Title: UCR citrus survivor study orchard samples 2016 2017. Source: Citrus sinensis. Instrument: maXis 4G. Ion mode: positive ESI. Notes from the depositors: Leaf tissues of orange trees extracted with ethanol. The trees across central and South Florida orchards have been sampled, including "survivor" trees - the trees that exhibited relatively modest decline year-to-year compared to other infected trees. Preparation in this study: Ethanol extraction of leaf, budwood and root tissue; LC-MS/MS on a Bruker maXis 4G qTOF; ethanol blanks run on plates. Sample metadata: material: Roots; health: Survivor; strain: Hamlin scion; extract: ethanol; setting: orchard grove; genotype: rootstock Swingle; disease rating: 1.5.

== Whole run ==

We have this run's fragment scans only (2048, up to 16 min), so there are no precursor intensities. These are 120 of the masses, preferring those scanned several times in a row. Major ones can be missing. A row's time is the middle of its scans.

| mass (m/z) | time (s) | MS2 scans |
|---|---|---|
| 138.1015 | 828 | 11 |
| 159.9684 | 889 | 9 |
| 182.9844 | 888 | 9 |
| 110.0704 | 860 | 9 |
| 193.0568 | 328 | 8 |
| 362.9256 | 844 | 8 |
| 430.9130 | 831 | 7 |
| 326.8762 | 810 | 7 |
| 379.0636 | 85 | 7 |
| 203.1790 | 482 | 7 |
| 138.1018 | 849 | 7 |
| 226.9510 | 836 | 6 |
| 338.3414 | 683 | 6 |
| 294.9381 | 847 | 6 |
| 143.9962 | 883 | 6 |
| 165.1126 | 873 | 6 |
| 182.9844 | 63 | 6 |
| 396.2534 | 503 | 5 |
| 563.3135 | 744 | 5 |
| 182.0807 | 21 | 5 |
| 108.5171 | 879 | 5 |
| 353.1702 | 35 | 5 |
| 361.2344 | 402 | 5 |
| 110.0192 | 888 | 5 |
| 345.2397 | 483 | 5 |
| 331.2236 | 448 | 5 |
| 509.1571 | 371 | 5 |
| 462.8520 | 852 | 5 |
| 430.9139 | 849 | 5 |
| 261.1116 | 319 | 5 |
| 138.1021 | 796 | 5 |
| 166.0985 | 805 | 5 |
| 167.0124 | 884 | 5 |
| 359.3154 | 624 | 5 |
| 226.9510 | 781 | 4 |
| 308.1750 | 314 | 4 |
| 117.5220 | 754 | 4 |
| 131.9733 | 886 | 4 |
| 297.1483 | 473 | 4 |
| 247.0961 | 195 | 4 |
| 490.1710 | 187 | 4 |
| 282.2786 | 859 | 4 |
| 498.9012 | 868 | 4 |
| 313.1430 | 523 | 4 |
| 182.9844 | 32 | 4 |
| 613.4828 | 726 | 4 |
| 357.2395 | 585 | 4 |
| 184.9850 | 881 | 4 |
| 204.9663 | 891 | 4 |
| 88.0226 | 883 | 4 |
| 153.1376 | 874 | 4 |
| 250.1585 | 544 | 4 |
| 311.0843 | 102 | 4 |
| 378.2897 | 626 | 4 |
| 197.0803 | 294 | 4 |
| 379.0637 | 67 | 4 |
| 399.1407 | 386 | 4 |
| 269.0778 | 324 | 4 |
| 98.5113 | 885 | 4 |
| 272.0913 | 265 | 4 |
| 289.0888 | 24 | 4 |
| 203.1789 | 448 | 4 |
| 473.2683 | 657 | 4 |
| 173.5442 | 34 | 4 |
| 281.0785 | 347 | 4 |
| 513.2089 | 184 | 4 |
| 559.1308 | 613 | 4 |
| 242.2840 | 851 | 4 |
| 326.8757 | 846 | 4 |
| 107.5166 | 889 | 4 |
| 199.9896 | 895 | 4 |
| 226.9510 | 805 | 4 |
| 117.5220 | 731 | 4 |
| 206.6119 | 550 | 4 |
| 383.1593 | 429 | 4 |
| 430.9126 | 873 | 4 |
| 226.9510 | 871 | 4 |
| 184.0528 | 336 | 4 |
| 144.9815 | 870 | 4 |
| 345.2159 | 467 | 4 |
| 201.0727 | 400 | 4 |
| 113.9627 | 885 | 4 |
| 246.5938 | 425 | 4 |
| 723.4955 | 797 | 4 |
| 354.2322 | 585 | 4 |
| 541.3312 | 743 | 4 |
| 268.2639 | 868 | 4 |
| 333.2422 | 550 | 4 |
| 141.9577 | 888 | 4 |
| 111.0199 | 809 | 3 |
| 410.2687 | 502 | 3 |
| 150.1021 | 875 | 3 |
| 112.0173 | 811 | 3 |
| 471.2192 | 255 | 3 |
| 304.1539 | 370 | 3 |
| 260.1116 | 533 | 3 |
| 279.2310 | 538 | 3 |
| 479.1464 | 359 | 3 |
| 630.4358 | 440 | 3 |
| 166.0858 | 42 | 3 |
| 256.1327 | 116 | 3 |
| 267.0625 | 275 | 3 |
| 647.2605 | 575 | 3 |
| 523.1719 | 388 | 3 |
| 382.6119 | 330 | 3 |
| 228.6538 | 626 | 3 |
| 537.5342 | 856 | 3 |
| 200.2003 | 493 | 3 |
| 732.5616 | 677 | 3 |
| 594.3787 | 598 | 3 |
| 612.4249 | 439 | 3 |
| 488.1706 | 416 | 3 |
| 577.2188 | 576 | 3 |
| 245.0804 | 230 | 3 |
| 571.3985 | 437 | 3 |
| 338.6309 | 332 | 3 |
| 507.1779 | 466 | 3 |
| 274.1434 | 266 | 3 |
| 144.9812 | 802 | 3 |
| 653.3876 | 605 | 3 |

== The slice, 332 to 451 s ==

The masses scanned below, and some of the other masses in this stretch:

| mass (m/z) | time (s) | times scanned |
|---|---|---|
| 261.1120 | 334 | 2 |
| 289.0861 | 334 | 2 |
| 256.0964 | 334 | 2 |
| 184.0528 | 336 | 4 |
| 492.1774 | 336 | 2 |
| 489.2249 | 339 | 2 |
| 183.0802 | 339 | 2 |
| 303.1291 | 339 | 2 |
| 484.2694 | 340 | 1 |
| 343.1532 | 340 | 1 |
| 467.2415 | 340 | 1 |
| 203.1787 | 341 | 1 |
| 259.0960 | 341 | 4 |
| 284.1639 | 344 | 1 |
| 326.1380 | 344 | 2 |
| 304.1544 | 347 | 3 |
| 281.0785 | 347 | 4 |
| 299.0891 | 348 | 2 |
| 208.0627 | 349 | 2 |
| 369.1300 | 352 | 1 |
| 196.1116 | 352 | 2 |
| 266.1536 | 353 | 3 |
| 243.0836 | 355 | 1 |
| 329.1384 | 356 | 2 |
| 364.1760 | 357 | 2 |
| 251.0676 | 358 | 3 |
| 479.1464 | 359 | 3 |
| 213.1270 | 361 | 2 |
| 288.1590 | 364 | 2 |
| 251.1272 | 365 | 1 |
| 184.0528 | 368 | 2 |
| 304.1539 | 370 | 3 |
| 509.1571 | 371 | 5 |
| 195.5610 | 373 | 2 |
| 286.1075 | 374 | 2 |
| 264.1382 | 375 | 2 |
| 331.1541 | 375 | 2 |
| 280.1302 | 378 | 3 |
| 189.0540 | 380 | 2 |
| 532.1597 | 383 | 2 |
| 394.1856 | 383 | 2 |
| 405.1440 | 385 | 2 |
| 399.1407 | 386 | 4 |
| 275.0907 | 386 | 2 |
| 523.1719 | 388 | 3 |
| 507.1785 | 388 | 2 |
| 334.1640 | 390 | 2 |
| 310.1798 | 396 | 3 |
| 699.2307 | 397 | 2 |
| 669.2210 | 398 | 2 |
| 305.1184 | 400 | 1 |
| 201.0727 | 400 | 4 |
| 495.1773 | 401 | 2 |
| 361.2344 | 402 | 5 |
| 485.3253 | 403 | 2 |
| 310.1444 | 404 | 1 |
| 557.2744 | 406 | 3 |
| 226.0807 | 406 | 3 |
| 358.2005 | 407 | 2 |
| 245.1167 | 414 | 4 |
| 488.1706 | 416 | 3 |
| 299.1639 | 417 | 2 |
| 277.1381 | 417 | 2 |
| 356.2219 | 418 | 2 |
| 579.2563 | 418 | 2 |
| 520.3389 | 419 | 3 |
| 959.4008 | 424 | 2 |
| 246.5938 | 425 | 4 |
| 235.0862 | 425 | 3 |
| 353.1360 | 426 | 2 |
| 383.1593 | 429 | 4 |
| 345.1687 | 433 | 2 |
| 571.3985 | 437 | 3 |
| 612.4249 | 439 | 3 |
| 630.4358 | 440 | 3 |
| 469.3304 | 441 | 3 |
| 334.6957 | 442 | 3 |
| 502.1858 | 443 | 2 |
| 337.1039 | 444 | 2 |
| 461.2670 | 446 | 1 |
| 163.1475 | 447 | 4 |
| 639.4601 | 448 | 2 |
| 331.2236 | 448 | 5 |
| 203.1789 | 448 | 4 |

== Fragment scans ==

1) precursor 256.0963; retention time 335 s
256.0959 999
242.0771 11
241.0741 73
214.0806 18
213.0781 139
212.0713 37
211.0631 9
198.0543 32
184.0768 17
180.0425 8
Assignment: C15H14NO3+; most likely C15H13NO3 as [M+H]+. No structure assigned.
Peak formulas, by exact mass:
- 256.0959: C15H14NO3+ precursor
- 212.0713: C13H10NO2+ (loss of C2H4O)
- 198.0543: C12H8NO2+ (loss of C3H6O)
- 184.0768: C12H10NO+ (loss of C3H4O2)

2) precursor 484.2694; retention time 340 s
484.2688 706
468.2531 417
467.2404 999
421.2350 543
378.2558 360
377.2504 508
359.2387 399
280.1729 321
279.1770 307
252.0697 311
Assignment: Ion formula probably C28H38NO6+. This scan alone may not settle the call.
Peak formulas, by exact mass:
- 484.2688: C28H38NO6+ precursor
- 467.2404: C28H35O6+ (loss of NH3)
- 421.2350: C27H33O4+ (loss of CH5NO2)
- 377.2504: C26H33O2+ (loss of C2H5NO4)
- 359.2387: C26H31O+ (loss of C2H7NO5)
- 280.1729: C12H26NO6+

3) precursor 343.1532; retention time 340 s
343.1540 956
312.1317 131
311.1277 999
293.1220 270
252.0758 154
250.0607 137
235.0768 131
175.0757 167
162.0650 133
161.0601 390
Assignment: Ion formula probably C20H23O5+.
Peak formulas, by exact mass:
- 343.1540: C20H23O5+ precursor
- 311.1277: C19H19O4+ (loss of CH4O)
- 175.0757: C11H11O2+ (loss of C9H12O3)
- 161.0601: C10H9O2+ (loss of C10H14O3)

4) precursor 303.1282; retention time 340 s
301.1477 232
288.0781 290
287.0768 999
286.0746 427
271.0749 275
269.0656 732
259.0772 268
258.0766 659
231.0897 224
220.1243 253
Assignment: Unassigned.

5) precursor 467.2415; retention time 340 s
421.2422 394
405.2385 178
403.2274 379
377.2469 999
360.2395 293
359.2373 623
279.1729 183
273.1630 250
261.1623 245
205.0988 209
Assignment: Ion formula probably C28H35O6+.
Peak formulas, by exact mass:
- 405.2385: C27H33O3+ (loss of CH2O3)
- 403.2274: C27H31O3+ (loss of CH2O2 + H2O)
- 377.2469: C26H33O2+ (loss of C2H2O4)
- 359.2373: C26H31O+ (loss of C2H4O5)
- 279.1729: C20H23O+ (loss of C8H12O5)
- 273.1630: C21H21+ (loss of C7H14O6)
- 261.1623: C20H21+

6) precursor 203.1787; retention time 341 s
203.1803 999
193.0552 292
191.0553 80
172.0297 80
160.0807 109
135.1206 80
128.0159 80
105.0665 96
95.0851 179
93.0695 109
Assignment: Ion formula probably C15H23+.

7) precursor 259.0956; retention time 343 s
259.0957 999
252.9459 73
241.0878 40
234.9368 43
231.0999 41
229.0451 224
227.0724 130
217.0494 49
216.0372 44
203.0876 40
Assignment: Ion formula probably C15H15O4+.

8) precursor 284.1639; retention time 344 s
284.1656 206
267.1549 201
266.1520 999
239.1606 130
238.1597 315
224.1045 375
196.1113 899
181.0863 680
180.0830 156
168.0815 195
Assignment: C18H22NO2+; most likely C18H21NO2 as [M+H]+. No structure assigned. This scan alone may not settle the call.
Peak formulas, by exact mass:
- 284.1656: C18H22NO2+ precursor
- 266.1520: C18H20NO+ (loss of H2O)
- 238.1597: C17H20N+ (loss of CH2O2)
- 196.1113: C14H14N+ (loss of C4H8O2)
- 168.0815: C12H10N+ (loss of C6H12O2)

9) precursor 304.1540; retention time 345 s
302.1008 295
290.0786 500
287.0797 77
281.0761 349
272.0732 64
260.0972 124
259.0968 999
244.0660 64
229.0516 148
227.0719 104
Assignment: Ion formula probably C17H22NO4+. Some main peaks are unassigned, so the spectrum may be mixed.

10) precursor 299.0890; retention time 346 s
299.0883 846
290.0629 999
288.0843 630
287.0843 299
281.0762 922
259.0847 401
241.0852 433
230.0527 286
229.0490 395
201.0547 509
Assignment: Ion formula probably C15H16NaO5+. This scan alone may not settle the call. Some main peaks are unassigned, so the spectrum may be mixed.

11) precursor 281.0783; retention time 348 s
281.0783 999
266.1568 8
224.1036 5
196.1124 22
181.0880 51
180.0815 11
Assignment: Ion formula probably C15H14NaO4+. This scan alone may not settle the call.

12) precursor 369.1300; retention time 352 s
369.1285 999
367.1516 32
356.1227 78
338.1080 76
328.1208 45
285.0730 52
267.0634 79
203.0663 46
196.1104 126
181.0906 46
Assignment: The ion is C19H22NaO6+. This scan alone may not settle the call.

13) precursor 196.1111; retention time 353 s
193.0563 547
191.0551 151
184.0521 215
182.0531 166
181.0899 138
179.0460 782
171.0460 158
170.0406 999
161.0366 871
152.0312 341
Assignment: The ion is C14H14N+. This scan alone may not settle the call. Some main peaks are unassigned, so the spectrum may be mixed.

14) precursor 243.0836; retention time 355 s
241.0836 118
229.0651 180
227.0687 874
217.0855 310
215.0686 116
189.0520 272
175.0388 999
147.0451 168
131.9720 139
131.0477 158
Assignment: Mass differences fit 3 H2O to 189.0520.

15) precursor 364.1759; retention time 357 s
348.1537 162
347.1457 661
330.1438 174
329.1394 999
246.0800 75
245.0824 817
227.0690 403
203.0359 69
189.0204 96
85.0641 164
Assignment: Tentatively CC(C)CC(=O)OC1C(O)c2c(ccc3ccc(=O)oc23)OC1(C)C or a related isomer (C19H22O6, [M+NH4]+).
Possible structures for C19H22O6 [M+NH4]+ (probability):
- CC(C)CC(=O)OC1C(O)c2c(ccc3ccc(=O)oc23)OC1(C)C: 0.34
- CC(C)CC(=O)OC1c2c(ccc3ccc(=O)oc23)OC(C)(C)C1O: 0.08
- CCC(C)C(=O)OC1C(O)c2c(ccc3ccc(=O)oc23)OC1(C)C: 0.06
- CCC(C)C(=O)OC1c2c(ccc3ccc(=O)oc23)OC(C)(C)C1O: 0.03
- something else: 0.49
Peak formulas, by exact mass:
- 347.1457: C19H23O6+ (loss of NH3)
- 329.1394: C19H21O5+ (loss of H2O + NH3)
- 245.0824: C14H13O4+ (loss of C5H13NO2)
- 85.0641: C5H9O+

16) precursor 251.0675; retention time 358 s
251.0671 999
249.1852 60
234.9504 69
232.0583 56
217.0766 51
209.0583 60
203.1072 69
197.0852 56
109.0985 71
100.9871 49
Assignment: Ion formula probably C14H12NaO3+. Possibly formed in the source.

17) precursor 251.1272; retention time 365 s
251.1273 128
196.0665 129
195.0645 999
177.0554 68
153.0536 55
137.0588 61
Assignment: C14H19O4+; most likely C14H18O4 as [M+H]+. No structure assigned.
Peak formulas, by exact mass:
- 251.1273: C14H19O4+ precursor
- 195.0645: C10H11O4+ (loss of C4H8)
- 177.0554: C10H9O3+ (loss of C4H10O)
- 153.0536: C8H9O3+ (loss of C6H10O)
- 137.0588: C8H9O2+ (loss of C6H10O2)

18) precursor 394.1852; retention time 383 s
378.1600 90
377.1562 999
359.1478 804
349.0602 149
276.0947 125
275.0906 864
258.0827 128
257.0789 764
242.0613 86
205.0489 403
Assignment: C20H28NO7+; most likely C20H24O7 as [M+NH4]+. No structure assigned. Class: Coumarins and derivatives.
Possible structures for C20H24O7 [M+NH4]+ (probability):
- Grandmarin isovalerate, COc1cc2c(c3oc(=O)ccc13)C(O)C(OC(=O)CC(C)C)C(C)(C)O2: 0.06
- COc1ccc2ccc(=O)oc2c1C1OC1C(C)(O)COC(=O)CC(C)C: 0.04
- something else: 0.90
Peak formulas, by exact mass:
- 377.1562: C20H25O7+ (loss of NH3)
- 359.1478: C20H23O6+ (loss of H2O + NH3)
- 275.0906: C15H15O5+ (loss of C5H13NO2)
- 205.0489: C11H9O4+ (loss of C9H19NO3)

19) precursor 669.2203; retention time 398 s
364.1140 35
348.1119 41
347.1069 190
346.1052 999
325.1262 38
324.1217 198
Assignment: The ion is C38H34N2NaO8+.

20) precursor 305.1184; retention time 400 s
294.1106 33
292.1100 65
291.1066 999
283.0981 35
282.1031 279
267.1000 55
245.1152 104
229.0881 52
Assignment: Formula candidates: C17H21O3S+, score 0.09.

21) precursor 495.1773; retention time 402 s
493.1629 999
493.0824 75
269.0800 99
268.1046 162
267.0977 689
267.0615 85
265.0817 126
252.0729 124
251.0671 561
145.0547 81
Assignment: No annotation.

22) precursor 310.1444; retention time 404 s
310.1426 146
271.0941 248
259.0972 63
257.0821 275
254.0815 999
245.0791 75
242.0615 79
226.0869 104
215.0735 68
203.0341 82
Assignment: C19H20NO3+; most likely C19H19NO3 as [M+H]+. No structure assigned.
Peak formulas, by exact mass:
- 310.1426: C19H20NO3+ precursor
- 254.0815: C15H12NO3+ (loss of C4H8)
- 226.0869: C14H12NO2+ (loss of C5H8O)

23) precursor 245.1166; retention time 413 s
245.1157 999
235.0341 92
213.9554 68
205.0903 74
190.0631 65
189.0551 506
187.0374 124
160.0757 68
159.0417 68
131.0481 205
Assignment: C15H17O3+; most likely C15H16O3 as [M+H]+. No structure assigned.
Possible structures for C15H16O3 [M+H]+ (probability):
- Osthole, COc1ccc2ccc(=O)oc2c1CC=C(C)C: 0.36
- 7-methoxy-8-pent-2-enylchromen-2-one, CCC=CCc1c(OC)ccc2ccc(=O)oc12: 0.04
- 7-methoxy-8-(3-methylbut-3-enyl)chromen-2-one, C=C(C)CCc1c(OC)ccc2ccc(=O)oc12: 0.04
- something else: 0.56
Peak formulas, by exact mass:
- 245.1157: C15H17O3+ precursor
- 189.0551: C11H9O3+ (loss of C4H8)
- 187.0374: C11H7O3+ (loss of C4H10)
- 131.0481: C9H7O+ (loss of C6H10O2)

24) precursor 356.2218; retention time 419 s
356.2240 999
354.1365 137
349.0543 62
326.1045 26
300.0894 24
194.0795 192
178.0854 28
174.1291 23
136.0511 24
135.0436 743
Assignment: The ion is C22H30NO3+.
Peak formulas, by exact mass:
- 356.2240: C22H30NO3+ precursor
- 194.0795: C10H12NO3+ (loss of C12H18)
- 135.0436: C8H7O2+

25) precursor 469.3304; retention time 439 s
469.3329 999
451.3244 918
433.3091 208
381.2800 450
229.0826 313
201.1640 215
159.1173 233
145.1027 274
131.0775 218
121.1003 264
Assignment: The ion is C30H45O4+.

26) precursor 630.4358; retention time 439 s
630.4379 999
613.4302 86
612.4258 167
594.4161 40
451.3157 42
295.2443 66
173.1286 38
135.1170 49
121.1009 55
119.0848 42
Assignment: Ion formula probably C37H60NO7+. This ion alone may not settle the call.
Peak formulas, by exact mass:
- 630.4379: C37H60NO7+ precursor
- 612.4258: C37H58NO6+ (loss of H2O)
- 594.4161: C37H56NO5+ (loss of 2 H2O)
- 295.2443: C22H31+
- 135.1170: C10H15+
- 121.1009: C9H13+
- 119.0848: C9H11+

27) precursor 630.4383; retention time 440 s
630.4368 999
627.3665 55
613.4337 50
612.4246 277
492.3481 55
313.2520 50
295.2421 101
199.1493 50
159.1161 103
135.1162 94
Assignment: Ion formula probably C37H60NO7+. This ion alone may not settle the call.
Peak formulas, by exact mass:
- 630.4368: C37H60NO7+ precursor
- 612.4246: C37H58NO6+ (loss of H2O)
- 313.2520: C22H33O+
- 295.2421: C22H31+
- 199.1493: C15H19+
- 159.1161: C12H15+
- 135.1162: C10H15+

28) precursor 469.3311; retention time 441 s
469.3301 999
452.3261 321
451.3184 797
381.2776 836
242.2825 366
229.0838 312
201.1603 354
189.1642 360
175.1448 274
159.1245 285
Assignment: Ion formula probably C30H45O4+.

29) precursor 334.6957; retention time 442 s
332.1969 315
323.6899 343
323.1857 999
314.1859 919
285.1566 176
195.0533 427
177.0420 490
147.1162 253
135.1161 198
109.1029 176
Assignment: Unassigned.

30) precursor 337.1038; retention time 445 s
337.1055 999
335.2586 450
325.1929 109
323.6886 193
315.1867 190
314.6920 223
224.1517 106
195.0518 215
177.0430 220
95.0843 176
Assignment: Not annotated.

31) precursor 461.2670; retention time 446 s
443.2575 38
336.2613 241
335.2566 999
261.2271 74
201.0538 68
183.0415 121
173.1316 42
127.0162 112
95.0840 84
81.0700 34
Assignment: Tentatively CCC=CCC=CCC=CCCCCCCCC(=O)OCC(O)COP(=O)(O)OCC or a related isomer (C23H41O7P, [M+H]+). Class: Glycerophospholipids.
Possible structures for C23H41O7P [M+H]+ (probability):
- CCC=CCC=CCC=CCCCCCCCC(=O)OCC(O)COP(=O)(O)OCC: 0.44
- CCC=CCC=CCC=CCCCCCCCC(=O)OC(CO)COP(=O)(O)OCC (in silico): 0.04
- something else: 0.52
Peak formulas, by exact mass:
- 335.2566: C21H35O3+ (loss of C2H7O4P)
- 201.0538: C12H9O3+
- 183.0415: C5H12O5P+
- 173.1316: C13H17+
- 127.0162: C2H8O4P+
- 95.0840: C7H11+

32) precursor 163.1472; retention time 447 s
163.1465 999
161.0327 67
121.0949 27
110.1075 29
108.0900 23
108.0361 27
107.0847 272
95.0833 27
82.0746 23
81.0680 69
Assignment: The ion is C12H19+. This scan alone may not settle the call.
Peak formulas, by exact mass:
- 163.1465: C12H19+ precursor
- 107.0847: C8H11+ (loss of C4H8)

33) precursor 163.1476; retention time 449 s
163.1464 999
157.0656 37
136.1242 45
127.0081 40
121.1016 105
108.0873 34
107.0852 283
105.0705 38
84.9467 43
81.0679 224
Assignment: The ion is C12H19+. This scan alone may not settle the call.

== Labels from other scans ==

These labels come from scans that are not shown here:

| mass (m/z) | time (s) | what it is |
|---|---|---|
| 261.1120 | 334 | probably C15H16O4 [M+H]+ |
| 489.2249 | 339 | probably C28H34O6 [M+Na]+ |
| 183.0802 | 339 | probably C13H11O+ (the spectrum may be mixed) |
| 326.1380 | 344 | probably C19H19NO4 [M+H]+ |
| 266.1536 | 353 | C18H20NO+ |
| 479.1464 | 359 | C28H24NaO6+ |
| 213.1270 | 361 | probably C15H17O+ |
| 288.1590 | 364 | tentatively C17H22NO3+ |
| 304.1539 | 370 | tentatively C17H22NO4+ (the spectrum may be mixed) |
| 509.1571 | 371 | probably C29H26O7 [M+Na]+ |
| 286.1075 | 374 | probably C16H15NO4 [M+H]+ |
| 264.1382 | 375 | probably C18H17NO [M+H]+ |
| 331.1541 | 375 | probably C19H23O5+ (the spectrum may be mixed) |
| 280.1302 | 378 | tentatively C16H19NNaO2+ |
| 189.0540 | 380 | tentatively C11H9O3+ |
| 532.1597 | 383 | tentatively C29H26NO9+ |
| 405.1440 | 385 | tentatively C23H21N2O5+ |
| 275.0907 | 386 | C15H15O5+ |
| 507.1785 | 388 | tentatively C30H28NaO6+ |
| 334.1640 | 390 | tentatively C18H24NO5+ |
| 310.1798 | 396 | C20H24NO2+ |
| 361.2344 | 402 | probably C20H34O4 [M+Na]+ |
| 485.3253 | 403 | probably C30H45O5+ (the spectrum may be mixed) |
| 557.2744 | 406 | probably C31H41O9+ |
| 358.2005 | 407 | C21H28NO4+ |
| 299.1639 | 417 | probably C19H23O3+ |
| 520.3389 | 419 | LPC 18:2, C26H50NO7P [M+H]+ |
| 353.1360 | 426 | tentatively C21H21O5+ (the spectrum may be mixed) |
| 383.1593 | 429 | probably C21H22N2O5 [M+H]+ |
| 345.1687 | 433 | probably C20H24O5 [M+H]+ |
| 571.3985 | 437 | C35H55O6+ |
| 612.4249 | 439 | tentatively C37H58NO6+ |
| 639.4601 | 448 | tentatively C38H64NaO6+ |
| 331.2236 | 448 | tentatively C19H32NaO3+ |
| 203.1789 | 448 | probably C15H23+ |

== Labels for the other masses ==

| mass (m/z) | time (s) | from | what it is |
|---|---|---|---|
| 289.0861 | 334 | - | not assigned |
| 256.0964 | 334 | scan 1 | probably C15H13NO3 [M+H]+ |
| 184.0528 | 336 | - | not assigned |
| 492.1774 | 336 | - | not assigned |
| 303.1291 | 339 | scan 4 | not assigned |
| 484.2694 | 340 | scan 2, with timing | probably [M+NH4]+ of the molecule that gives 489.2249 (C28H34O6) |
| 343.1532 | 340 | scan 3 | tentatively C20H23O5+ |
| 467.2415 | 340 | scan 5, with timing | probably [M+H]+ of the molecule that gives 489.2249 (C28H34O6) |
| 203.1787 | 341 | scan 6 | tentatively C15H23+ |
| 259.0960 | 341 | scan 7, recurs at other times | tentatively C15H15O4+ (perhaps background, or a peak's tail) |
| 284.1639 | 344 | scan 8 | probably C18H21NO2 [M+H]+ |
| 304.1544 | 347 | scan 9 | tentatively C17H22NO4+ (the spectrum may be mixed) |
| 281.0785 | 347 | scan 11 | tentatively C15H14NaO4+ |
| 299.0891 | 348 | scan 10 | tentatively C15H16NaO5+ (the spectrum may be mixed) |
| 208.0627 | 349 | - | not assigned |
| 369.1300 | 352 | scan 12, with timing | probably [M+Na]+ of the molecule that gives 364.1760 (C19H22O6) |
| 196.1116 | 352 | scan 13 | probably C14H14N+ (the spectrum may be mixed) |
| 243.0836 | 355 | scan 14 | not assigned |
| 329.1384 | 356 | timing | probably [M+H-H2O]+ of the molecule that gives 364.1760 (C19H22O6) |
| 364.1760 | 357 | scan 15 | tentatively CC(C)CC(=O)OC1C(O)c2c(ccc3ccc(=O)oc23)OC1(C)C or an isomer, C19H22O6 [M+NH4]+ |
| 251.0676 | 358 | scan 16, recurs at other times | tentatively C14H12NaO3+ (perhaps background, or a peak's tail) |
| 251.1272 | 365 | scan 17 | probably C14H18O4 [M+H]+ |
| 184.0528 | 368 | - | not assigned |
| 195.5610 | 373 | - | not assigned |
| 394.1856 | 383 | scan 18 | probably C20H24O7 [M+NH4]+ |
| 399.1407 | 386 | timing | probably [M+Na]+ of the molecule that gives 394.1856 (C20H24O7) |
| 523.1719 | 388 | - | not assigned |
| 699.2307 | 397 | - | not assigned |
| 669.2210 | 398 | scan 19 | C38H34N2NaO8+ |
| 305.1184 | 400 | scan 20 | not assigned |
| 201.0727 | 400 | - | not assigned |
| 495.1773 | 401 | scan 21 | not assigned |
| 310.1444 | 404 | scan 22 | probably C19H19NO3 [M+H]+ |
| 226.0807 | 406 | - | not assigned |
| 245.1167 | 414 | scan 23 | probably C15H16O3 [M+H]+ |
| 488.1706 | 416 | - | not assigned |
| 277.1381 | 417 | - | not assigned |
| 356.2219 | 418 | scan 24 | C22H30NO3+ |
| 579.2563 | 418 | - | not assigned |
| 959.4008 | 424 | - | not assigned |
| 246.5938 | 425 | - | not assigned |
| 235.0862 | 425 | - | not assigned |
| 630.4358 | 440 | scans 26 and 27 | tentatively C37H60NO7+ |
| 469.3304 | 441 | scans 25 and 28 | probably C30H45O4+ |
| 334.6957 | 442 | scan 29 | not assigned |
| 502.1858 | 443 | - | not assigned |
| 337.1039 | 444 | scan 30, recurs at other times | not assigned (perhaps background, or a peak's tail) |
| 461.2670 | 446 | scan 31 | tentatively CCC=CCC=CCC=CCCCCCCCC(=O)OCC(O)COP(=O)(O)OCC or an isomer, C23H41O7P [M+H]+ |
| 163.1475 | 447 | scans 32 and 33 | probably C12H19+ |

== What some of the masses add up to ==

- At 339 s, 3 masses probably come from one molecule, C28H34O6: 489.2249 [M+Na]+, 467.2415 [M+H]+ and 484.2694 [M+NH4]+.
- At 357 s, 3 masses probably come from one molecule, tentatively CC(C)CC(=O)OC1C(O)c2c(ccc3ccc(=O)oc23)OC1(C)C or an isomer (C19H22O6): 364.1760 [M+NH4]+, 369.1300 [M+Na]+ and 329.1384 [M+H-H2O]+.
- At 383 s, 2 masses probably come from one molecule, C20H24O7: 394.1856 [M+NH4]+ and 399.1407 [M+Na]+.